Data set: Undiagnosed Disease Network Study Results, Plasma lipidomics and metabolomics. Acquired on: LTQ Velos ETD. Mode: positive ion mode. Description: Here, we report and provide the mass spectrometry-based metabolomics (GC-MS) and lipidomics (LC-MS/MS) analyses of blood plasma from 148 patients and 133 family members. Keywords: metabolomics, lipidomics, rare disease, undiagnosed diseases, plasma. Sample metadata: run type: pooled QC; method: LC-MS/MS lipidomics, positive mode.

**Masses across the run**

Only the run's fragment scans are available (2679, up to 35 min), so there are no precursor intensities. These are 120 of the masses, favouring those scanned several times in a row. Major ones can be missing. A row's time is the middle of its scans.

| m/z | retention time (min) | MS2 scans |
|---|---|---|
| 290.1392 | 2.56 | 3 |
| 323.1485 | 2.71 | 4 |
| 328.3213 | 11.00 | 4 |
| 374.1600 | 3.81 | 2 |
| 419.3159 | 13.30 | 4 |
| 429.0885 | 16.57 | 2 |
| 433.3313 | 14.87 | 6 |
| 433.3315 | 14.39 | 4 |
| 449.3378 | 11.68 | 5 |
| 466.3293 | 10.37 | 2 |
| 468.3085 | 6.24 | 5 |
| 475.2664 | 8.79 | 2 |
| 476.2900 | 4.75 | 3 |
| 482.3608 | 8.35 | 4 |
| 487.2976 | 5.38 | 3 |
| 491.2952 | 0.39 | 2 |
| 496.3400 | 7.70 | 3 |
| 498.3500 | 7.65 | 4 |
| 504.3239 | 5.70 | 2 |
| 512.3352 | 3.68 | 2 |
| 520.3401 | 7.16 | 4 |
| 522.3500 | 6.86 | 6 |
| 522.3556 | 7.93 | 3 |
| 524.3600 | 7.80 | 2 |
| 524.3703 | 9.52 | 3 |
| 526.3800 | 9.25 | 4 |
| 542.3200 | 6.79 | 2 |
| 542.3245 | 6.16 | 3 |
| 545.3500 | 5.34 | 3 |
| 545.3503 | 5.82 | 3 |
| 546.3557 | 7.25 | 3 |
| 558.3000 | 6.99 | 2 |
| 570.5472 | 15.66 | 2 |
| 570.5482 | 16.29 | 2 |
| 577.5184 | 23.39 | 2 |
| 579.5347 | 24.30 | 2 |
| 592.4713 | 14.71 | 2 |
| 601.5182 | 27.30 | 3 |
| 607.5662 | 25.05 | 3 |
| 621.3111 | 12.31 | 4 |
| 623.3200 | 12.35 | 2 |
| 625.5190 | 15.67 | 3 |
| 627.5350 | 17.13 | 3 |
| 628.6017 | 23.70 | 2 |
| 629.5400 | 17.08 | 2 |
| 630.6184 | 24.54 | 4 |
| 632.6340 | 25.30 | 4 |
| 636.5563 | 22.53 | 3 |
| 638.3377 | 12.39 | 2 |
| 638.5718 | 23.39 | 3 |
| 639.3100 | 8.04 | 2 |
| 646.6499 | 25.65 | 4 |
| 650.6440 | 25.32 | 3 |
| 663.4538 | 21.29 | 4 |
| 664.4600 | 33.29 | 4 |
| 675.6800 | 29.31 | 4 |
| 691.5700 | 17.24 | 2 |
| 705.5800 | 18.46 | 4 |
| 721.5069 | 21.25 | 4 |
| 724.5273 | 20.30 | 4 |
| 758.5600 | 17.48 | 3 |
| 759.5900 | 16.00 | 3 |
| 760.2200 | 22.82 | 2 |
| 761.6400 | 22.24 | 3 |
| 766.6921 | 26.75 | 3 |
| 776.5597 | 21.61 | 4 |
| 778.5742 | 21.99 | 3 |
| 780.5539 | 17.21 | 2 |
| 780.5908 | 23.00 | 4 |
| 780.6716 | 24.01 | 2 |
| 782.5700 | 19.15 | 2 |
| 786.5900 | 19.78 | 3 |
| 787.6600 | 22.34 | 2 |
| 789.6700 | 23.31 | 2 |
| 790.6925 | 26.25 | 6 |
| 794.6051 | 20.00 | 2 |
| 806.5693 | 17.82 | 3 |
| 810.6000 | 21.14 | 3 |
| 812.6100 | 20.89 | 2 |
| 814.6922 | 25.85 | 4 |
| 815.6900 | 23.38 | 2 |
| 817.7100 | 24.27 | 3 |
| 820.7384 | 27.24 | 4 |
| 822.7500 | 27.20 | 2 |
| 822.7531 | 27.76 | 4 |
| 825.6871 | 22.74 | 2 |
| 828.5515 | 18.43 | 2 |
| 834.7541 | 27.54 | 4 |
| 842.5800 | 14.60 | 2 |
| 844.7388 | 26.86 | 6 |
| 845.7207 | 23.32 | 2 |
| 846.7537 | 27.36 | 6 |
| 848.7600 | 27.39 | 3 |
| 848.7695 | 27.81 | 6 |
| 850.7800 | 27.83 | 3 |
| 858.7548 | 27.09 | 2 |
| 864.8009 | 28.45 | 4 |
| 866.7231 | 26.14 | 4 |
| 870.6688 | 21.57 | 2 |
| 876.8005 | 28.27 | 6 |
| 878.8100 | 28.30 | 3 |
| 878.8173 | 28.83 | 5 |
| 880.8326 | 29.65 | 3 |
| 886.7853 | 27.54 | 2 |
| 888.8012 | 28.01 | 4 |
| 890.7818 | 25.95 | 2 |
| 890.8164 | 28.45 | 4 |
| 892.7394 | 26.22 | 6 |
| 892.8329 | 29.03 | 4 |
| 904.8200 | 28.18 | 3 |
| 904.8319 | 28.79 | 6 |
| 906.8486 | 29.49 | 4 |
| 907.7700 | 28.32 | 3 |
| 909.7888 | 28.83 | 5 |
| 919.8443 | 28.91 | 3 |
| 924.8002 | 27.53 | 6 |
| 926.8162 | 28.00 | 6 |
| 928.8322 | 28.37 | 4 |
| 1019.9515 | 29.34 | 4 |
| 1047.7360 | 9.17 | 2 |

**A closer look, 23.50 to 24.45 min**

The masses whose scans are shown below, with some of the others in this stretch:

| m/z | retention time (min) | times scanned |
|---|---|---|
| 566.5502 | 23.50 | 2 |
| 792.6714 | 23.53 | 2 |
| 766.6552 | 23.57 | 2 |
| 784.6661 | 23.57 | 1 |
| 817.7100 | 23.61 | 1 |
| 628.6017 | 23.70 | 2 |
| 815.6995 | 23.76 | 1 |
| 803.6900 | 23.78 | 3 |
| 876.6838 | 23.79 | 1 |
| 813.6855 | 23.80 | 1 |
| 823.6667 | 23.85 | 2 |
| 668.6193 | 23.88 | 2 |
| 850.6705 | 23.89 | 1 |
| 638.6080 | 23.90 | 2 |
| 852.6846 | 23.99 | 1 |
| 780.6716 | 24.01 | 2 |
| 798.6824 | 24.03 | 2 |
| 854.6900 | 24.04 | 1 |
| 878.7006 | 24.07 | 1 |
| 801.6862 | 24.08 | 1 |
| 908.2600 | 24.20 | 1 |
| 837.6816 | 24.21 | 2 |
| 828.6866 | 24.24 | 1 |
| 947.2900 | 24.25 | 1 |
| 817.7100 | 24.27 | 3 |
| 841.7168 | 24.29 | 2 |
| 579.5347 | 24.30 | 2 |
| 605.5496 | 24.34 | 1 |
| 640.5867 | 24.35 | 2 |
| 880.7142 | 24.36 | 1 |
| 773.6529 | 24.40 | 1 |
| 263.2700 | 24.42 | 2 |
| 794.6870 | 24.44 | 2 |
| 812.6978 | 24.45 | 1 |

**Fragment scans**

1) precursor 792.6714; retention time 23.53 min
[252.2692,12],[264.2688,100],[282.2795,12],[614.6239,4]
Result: Probably HexCer 42:2;O2, C48H91NO8, as [M+H-H2O]+.
Fragment ions:
  614.6239: C42H80NO+
  282.2795: C18H36NO+
  264.2688: C18H34N+
  252.2692: C17H34N+

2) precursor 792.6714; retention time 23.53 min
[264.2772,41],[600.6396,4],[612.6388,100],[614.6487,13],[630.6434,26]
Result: The ion is C48H90NO7+. A better scan would help confirm this.

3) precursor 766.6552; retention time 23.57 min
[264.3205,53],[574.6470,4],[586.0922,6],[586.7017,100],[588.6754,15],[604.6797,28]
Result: The ion is C46H88NO7+. A better scan would help confirm this. Much of the strong signal is not assigned to this ion.

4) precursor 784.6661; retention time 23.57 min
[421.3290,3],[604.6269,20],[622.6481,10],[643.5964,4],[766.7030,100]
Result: Tentative composition C46H90NO8+. A better scan would help confirm this. Much of the strong signal is not assigned to this ion.

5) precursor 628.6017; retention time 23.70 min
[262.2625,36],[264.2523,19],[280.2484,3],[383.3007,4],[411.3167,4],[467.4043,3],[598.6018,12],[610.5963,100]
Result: Reads as inorganic or metal-containing ion. A better scan would help confirm this.

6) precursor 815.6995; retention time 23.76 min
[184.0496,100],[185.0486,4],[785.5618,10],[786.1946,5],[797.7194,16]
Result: Tentatively the lipid SM 42:1;O2 (C47H95N2O6P, [M+H]+).

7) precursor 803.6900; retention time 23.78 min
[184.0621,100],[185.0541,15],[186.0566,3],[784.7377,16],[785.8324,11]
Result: Tentative composition C46H94N2O6P+. The selected precursor is its M+2 isotope peak.

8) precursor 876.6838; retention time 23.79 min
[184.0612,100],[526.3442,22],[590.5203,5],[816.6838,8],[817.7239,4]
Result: Probably PC O-44:6, C52H94NO7P, as [M+H]+. A better scan would help confirm this.
Fragment ions:
  526.3442: C29H51O6P+•
  184.0612: C8H10NO4+

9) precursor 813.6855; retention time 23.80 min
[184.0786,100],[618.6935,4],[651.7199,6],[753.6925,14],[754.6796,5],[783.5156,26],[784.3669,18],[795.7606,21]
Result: Tentative composition C47H94N2O6P+. A better scan would help confirm this. Much of the strong signal is not assigned to this ion.

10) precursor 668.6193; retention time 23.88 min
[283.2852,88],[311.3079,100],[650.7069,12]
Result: The ion is C41H82NO5+. A better scan would help confirm this.

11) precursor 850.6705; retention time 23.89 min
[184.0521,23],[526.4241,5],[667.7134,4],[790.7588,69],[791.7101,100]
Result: Tentative composition C50H93NO7P+. A better scan would help confirm this. Much of the strong signal is not assigned to this ion.

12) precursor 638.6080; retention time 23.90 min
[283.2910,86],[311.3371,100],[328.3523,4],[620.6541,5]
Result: Tentative composition C40H80NO4+. A better scan would help confirm this. Much of the strong signal is not assigned to this ion.

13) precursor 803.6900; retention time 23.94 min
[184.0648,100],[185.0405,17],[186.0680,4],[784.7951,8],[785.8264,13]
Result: Tentative composition C46H94N2O6P+. The selected precursor is its M+2 isotope peak.

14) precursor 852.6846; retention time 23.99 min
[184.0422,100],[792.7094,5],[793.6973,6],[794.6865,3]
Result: Tentative composition C50H95NO7P+. A better scan would help confirm this.

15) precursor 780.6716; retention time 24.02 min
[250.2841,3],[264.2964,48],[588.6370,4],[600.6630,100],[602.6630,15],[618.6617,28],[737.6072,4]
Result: The ion is C47H90NO7+. A better scan would help confirm this.

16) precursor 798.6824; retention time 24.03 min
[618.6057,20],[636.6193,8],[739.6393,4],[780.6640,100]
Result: Tentative composition C47H92NO8+.

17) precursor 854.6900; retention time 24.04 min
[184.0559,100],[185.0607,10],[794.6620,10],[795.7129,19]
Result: Tentative composition C50H95NO7P+. The selected precursor is its M+2 isotope peak.

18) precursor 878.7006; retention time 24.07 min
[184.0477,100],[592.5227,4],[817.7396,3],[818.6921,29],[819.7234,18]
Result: Tentative composition C52H97NO7P+. A better scan would help confirm this.

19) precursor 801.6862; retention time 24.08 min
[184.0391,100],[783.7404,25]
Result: Tentative composition C46H94N2O6P+. A better scan would help confirm this.

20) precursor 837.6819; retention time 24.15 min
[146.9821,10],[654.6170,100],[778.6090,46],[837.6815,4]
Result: Probably SM 42:1;O2, C47H95N2O6P, as [M+Na]+.
Fragment ions:
  837.6815: C47H95N2NaO6P+ precursor
  778.6090: C44H86NNaO6P+ loss of C3H9N
  146.9821: C2H5NaO4P+

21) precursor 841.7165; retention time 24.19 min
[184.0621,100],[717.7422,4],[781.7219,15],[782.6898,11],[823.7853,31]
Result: Tentative composition C49H98N2O6P+. A better scan would help confirm this.

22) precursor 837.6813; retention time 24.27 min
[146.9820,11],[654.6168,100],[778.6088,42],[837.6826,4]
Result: Probably SM 42:1;O2, C47H95N2O6P, as [M+Na]+.
Fragment ions:
  837.6826: C47H95N2NaO6P+ precursor
  778.6088: C44H86NNaO6P+ loss of C3H9N
  146.9820: C2H5NaO4P+

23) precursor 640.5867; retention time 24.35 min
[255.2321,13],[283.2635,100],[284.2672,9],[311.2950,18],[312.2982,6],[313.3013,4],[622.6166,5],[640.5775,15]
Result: Tentative composition C39H78NO5+.
Fragment ions:
  311.2950: C20H39O2+
  283.2635: C18H35O2+
  255.2321: C16H31O2+

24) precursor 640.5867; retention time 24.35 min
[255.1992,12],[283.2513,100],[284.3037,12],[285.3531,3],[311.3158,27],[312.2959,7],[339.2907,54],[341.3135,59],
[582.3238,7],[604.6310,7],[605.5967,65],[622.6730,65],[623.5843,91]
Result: Tentative composition C39H78NO5+.
Fragment ions:
  339.2907: C21H39O3+
  255.1992: C18H25N+•

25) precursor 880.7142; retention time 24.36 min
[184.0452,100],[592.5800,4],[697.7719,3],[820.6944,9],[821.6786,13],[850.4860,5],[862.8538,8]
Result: Tentative composition C52H99NO7P+.

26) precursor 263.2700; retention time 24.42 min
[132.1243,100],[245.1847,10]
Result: Tentative composition C14H35N2O2+. A better scan would help confirm this.

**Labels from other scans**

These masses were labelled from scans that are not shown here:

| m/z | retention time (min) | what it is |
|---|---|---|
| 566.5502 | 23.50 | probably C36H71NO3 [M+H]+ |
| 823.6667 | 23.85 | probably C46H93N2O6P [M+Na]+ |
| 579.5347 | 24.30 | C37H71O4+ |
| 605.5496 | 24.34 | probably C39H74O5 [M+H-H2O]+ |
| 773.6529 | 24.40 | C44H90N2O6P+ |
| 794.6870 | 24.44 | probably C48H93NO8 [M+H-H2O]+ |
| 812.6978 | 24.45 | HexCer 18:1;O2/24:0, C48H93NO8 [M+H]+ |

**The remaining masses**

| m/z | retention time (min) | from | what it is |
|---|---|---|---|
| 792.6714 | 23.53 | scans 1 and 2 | likely HexCer 42:2;O2, C48H91NO8 [M+H-H2O]+ |
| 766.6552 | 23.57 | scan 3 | probably C46H88NO7+ (the spectrum may be mixed) |
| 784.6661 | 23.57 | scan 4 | tentatively C46H90NO8+ (the spectrum may be mixed) |
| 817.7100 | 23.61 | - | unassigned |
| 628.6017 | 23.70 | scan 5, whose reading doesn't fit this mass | unassigned |
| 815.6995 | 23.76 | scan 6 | tentatively SM 42:1;O2, C47H95N2O6P [M+H]+ |
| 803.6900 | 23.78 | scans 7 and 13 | perhaps an isotope peak of C46H94N2O6P+ |
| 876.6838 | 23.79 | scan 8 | likely PC O-44:6, C52H94NO7P [M+H]+ |
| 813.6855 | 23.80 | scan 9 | tentatively C47H94N2O6P+ (the spectrum may be mixed) |
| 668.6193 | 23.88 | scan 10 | probably C41H82NO5+ |
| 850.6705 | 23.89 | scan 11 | tentatively C50H93NO7P+ (the spectrum may be mixed) |
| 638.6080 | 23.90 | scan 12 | tentatively C40H80NO4+ (the spectrum may be mixed) |
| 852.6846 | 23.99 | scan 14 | tentatively C50H95NO7P+ |
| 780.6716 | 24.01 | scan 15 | probably C47H90NO7+ |
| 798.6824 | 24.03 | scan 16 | tentatively C47H92NO8+ |
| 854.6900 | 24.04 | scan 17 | perhaps an isotope peak of C50H95NO7P+ |
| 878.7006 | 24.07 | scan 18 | tentatively C52H97NO7P+ |
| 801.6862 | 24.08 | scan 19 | tentatively C46H94N2O6P+ |
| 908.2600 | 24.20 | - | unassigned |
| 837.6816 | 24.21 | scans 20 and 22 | likely SM 42:1;O2, C47H95N2O6P [M+Na]+ |
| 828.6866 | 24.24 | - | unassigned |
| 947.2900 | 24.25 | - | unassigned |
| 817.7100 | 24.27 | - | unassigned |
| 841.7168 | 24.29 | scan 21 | tentatively C49H98N2O6P+ |
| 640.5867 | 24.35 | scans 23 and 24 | tentatively C39H78NO5+ |
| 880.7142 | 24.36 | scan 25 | tentatively C52H99NO7P+ |
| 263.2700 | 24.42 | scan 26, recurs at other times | tentatively C14H35N2O2+ (perhaps background, or a peak's tail) |